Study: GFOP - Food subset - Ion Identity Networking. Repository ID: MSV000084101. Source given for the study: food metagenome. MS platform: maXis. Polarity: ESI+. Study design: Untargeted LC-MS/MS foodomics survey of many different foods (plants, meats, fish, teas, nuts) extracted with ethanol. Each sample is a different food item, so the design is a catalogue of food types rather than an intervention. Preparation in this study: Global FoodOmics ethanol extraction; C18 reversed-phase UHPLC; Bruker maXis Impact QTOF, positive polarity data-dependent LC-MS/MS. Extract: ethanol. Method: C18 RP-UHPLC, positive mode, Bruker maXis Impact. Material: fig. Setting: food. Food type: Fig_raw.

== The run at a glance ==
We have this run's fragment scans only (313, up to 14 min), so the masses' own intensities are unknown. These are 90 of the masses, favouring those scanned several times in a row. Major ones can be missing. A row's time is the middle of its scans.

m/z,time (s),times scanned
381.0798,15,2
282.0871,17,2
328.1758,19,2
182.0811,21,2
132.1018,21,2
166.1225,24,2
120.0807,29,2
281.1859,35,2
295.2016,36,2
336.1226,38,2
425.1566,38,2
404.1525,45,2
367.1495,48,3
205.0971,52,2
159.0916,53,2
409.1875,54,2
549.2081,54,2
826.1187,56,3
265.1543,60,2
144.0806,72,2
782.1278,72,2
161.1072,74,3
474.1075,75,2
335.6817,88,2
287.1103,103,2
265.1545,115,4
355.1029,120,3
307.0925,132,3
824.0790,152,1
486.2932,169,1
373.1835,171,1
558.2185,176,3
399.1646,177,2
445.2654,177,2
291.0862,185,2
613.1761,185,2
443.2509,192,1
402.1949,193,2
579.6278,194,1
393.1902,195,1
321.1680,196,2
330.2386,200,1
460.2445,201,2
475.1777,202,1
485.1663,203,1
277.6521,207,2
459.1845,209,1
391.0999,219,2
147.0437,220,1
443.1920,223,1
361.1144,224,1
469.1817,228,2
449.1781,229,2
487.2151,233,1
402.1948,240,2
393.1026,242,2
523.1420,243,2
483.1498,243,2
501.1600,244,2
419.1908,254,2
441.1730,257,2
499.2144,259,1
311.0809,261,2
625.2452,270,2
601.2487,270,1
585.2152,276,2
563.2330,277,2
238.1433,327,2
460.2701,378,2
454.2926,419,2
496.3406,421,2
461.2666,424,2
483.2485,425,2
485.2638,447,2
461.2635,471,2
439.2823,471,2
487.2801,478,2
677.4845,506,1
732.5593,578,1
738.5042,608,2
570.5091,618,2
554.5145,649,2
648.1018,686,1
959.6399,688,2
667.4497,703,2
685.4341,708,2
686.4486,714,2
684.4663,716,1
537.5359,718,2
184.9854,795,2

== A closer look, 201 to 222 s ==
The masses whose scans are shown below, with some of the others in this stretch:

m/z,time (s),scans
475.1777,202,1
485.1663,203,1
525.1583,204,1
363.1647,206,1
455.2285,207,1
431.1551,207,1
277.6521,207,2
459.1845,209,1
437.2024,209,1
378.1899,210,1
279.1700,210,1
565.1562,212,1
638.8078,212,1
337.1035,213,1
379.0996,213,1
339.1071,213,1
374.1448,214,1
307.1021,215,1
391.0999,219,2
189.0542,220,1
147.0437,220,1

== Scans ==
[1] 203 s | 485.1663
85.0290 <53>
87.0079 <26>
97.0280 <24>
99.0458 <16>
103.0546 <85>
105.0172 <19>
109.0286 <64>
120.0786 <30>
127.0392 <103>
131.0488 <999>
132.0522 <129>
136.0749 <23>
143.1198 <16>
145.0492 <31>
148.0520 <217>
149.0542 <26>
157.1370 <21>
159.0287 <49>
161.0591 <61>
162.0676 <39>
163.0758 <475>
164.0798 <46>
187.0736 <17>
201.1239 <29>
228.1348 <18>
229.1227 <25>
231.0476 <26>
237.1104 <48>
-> Composition C22H29O12+; not identified further.
Peak formulas, by exact mass:
- 85.0290 C4H5O2+
- 103.0546 C8H7+
- 109.0286 C6H5O2+
- 127.0392 C6H7O3+
- 131.0488 C9H7O+
- 148.0520 C9H8O2+•
- 159.0287 C6H7O5+
- 161.0591 C10H9O2+
- 163.0758 C10H11O2+

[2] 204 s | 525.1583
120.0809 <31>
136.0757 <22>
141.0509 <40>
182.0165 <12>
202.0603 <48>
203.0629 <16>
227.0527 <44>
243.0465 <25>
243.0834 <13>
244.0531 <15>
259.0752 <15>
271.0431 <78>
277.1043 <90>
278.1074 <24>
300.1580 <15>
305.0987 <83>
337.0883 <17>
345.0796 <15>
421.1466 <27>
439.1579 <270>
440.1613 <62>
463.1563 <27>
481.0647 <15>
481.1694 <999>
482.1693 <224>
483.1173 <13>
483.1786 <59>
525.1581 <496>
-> Likely formula C22H30O13 ([M+Na]+, ion C22H30NaO13+).
Peak formulas, by exact mass:
- 227.0527 C8H12NaO6+
- 271.0431 C9H12NaO8+
- 277.1043 C13H18NaO5+
- 305.0987 C14H18NaO6+
- 439.1579 C19H28NaO10+ loss of C3H2O3
- 481.1694 C21H30NaO11+ loss of CO2
- 525.1581 precursor
Ranked candidates for C22H30O13 [M+Na]+:
- COc1cc(C=CCO)ccc1OC(CO)COC1OC(COC(=O)CC(=O)O)C(O)C(O)C1O (in silico) (10%)
- not listed (90%)

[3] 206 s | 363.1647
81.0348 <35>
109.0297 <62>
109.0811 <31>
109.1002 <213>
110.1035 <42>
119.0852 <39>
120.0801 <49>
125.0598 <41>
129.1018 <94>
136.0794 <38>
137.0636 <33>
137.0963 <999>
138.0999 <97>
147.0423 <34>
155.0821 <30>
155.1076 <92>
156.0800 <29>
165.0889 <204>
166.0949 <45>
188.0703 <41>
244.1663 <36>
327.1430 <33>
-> Best ion formula, uncertain: C16H27O9+. This spectrum alone may not be enough to confirm it.
Peak formulas, by exact mass:
- 109.1002 C8H13+
- 125.0598 C7H9O2+
- 137.0963 C9H13O+

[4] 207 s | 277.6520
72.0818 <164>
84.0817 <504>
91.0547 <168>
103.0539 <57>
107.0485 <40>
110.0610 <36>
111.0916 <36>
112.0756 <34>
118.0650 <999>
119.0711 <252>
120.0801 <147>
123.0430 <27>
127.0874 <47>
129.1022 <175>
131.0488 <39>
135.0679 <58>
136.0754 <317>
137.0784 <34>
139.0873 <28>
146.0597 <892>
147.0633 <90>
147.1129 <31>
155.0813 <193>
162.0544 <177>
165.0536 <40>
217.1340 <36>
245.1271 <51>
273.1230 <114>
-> Formula: undetermined. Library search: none.

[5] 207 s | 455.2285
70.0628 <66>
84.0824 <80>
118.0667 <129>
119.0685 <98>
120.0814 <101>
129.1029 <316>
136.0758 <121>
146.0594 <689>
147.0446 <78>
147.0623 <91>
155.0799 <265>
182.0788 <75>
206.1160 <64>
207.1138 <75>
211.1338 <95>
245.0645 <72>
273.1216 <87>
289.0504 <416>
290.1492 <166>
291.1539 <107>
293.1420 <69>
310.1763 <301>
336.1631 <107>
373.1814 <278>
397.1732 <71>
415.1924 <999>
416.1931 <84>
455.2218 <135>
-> Small ions: 136.0758 C8H10NO+, 129.1029 C6H13N2O+, 120.0814 C8H10N+. Formula: undetermined. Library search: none.

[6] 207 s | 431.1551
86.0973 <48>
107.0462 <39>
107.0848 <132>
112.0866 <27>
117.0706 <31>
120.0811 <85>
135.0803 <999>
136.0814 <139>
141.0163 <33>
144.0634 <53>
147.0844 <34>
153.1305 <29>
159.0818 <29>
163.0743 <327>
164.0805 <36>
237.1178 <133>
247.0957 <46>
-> Small ions: 135.0803 C9H11O+, 120.0811 C8H10N+, 107.0848 C8H11+. Formula: undetermined. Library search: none.

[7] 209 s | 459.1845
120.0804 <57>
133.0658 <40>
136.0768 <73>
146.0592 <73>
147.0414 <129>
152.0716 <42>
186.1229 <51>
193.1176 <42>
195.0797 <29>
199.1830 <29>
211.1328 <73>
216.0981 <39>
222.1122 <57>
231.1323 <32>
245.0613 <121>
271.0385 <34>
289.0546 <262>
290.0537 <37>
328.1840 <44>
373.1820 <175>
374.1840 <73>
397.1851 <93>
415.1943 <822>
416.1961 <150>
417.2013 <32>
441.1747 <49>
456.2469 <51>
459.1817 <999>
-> Mass differences fit CO2 to 415.1943. Small ions: 120.0804 C8H10N+. Formula: undetermined. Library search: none.

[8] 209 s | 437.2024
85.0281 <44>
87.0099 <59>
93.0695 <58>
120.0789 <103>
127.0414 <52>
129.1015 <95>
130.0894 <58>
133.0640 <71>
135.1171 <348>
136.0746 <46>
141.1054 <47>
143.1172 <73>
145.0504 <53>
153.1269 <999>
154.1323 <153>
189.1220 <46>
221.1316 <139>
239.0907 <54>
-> Small ions: 135.1171 C10H15+, 93.0695 C7H9+. Formula: undetermined. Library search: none.

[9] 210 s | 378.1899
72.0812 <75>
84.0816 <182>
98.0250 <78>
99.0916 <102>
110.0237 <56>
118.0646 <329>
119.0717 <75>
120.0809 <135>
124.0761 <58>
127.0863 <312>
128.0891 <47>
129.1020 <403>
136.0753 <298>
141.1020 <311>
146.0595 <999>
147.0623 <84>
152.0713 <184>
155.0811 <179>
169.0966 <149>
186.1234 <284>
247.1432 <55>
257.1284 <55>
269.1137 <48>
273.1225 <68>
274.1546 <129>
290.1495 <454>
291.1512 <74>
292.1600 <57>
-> Small ions: 141.1020 C7H13N2O+, 129.1020 C6H13N2O+, 127.0863 C6H11N2O+, 124.0761 C7H10NO+, 120.0809 C8H10N+, 118.0646 C8H8N+, 110.0237 C5H4NO2+, 99.0916 C5H11N2+, 72.0812 C4H10N+. Formula: undetermined. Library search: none.

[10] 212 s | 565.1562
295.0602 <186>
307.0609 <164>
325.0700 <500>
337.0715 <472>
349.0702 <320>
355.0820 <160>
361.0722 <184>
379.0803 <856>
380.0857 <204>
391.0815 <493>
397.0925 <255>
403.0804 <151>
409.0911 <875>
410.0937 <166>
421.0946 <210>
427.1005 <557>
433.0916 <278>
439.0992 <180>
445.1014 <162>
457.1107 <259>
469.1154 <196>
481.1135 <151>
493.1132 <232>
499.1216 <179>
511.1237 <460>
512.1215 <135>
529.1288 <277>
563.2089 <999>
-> Composition C26H29O14+; not identified further.

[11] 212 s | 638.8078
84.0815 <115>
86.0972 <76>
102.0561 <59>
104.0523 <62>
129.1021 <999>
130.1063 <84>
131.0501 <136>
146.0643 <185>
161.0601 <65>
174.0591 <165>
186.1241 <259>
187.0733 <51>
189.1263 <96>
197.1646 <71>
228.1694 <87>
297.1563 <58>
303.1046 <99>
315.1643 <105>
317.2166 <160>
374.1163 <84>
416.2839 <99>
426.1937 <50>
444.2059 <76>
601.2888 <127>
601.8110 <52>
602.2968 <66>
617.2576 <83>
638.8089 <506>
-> Small ions: 129.1021 C6H13N2O+, 84.0815 C5H10N+. Formula: undetermined. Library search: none.

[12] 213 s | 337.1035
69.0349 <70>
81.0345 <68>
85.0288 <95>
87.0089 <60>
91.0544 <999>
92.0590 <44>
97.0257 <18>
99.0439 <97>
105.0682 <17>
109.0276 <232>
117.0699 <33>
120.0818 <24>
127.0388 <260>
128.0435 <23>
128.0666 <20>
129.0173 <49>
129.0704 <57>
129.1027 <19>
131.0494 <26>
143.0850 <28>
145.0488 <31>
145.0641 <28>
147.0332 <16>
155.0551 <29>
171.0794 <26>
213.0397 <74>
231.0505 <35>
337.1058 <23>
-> [M+Na]+ of C18H18O5; a weak lead is p-Hydroxyphenethyl trans-ferulate, COc1cc(C=CC(=O)OCCc2ccc(O)cc2)ccc1O or something close to it. This scan alone may not settle the call.
Peak formulas, by exact mass:
- 85.0288 C4H5O2+
- 91.0544 C7H7+
- 99.0439 C5H7O2+
- 109.0276 C6H5O2+
- 127.0388 C6H7O3+
- 129.0173 C5H5O4+
- 129.0704 C10H9+
- 337.1058 precursor
Ranked candidates for C18H18O5 [M+Na]+:
- p-Hydroxyphenethyl trans-ferulate, COc1cc(C=CC(=O)OCCc2ccc(O)cc2)ccc1O (10%)
- not listed (90%)

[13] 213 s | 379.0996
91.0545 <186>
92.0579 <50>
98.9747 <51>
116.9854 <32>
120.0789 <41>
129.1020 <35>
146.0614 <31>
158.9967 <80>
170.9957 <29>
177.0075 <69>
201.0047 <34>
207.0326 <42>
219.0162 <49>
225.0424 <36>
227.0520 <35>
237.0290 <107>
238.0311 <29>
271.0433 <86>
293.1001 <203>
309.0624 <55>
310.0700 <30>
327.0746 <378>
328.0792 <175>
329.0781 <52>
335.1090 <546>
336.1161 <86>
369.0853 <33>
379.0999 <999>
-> [M+Na]+ of C16H20O9; a weak lead is O=C(O)CC(=O)OCC1OC(OCc2ccccc2)C(O)C(O)C1O or something close to it.
Peak formulas, by exact mass:
- 91.0545 C7H7+
- 227.0520 C8H12NaO6+
- 271.0433 C9H12NaO8+
- 293.1001 C13H18NaO6+ loss of C3H2O3
- 335.1090 C15H20NaO7+ loss of CO2
- 379.0999 precursor

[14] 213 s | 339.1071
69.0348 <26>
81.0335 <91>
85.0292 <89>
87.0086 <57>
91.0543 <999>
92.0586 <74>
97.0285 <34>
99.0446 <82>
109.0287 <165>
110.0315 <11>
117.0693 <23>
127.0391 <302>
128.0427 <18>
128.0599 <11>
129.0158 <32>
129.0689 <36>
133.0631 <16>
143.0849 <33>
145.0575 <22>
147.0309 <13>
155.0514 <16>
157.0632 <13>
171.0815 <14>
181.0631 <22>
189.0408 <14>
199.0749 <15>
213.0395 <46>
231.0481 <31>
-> Composition C16H19O8+; not identified further.
Peak formulas, by exact mass:
- 81.0335 C5H5O+
- 85.0292 C4H5O2+
- 91.0543 C7H7+
- 99.0446 C5H7O2+
- 109.0287 C6H5O2+
- 127.0391 C6H7O3+
- 213.0395 C9H9O6+

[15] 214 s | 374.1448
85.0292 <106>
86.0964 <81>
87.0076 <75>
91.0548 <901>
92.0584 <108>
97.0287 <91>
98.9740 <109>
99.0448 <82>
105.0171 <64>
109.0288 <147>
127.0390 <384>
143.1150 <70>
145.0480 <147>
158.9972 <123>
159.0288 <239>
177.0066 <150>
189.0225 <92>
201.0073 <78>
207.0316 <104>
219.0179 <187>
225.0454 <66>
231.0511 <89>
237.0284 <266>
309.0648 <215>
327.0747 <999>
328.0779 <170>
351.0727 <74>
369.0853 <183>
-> Appears at about the same time as scan 13, and together they fit one molecule, C16H20O9, as [M+Na]+ there and [M+NH4]+ here. So this ion is probably C16H24NO9+.

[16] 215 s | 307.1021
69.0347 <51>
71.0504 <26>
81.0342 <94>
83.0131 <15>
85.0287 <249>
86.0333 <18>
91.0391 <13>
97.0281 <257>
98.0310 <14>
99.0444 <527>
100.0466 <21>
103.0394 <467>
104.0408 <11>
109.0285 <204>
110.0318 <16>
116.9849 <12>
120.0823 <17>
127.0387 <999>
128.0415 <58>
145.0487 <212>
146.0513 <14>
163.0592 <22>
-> Composition C12H19O9+; not identified further.
Peak formulas, by exact mass:
- 81.0342 C5H5O+
- 85.0287 C4H5O2+
- 97.0281 C5H5O2+
- 99.0444 C5H7O2+
- 103.0394 C4H7O3+
- 109.0285 C6H5O2+
- 127.0387 C6H7O3+
- 145.0487 C6H9O4+

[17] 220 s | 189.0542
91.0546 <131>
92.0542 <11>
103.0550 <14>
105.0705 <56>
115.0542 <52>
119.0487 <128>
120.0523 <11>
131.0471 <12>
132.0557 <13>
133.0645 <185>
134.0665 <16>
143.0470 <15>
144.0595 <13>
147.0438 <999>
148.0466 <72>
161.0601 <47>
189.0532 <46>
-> Composition C11H9O3+; not identified further.
Peak formulas, by exact mass:
- 91.0546 C7H7+ loss of C4H2O3
- 105.0705 C8H9+ loss of C3O3
- 115.0542 C9H7+ loss of C2H2O3
- 119.0487 C8H7O+ loss of C3H2O2
- 133.0645 C9H9O+ loss of C2O2
- 147.0438 C9H7O2+ loss of C2H2O
- 161.0601 C10H9O2+ loss of CO
- 189.0532 precursor

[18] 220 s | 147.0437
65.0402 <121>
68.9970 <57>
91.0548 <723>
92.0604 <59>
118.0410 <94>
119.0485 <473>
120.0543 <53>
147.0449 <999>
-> Composition C9H7O2+; not identified further.
Peak formulas, by exact mass:
- 68.9970 C3HO2+ loss of C6H6
- 91.0548 C7H7+ loss of C2O2
- 118.0410 C8H6O+•
- 119.0485 C8H7O+ loss of CO
- 147.0449 precursor

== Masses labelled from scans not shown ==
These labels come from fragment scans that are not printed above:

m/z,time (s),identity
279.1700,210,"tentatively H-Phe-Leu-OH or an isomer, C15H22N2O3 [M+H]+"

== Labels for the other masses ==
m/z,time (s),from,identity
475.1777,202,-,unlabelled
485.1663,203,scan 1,C22H29O12+
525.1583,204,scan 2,probably C22H30O13 [M+Na]+
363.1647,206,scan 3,tentatively C16H27O9+
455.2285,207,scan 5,unlabelled
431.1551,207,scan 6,unlabelled
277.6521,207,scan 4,unlabelled
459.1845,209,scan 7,unlabelled
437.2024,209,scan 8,unlabelled
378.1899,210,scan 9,unlabelled
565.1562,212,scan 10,probably C26H29O14+
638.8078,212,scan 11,unlabelled
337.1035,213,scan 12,"tentatively p-Hydroxyphenethyl trans-ferulate or an isomer, C18H18O5 [M+Na]+"
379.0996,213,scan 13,"tentatively O=C(O)CC(=O)OCC1OC(OCc2ccccc2)C(O)C(O)C1O or an isomer, C16H20O9 [M+Na]+"
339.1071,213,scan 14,C16H19O8+
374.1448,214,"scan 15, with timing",probably [M+NH4]+ of the molecule that gives 379.0996 (tentatively O=C(O)CC(=O)OCC1OC(OCc2ccccc2)C(O)C(O)C1O or an isomer)
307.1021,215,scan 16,C12H19O9+
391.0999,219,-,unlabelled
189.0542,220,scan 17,C11H9O3+
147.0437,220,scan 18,C9H7O2+

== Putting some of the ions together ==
- At 213 s, 2 masses probably come from one molecule, tentatively O=C(O)CC(=O)OCC1OC(OCc2ccccc2)C(O)C(O)C1O or an isomer (C16H20O9): 379.0996 [M+Na]+ and 374.1448 [M+NH4]+.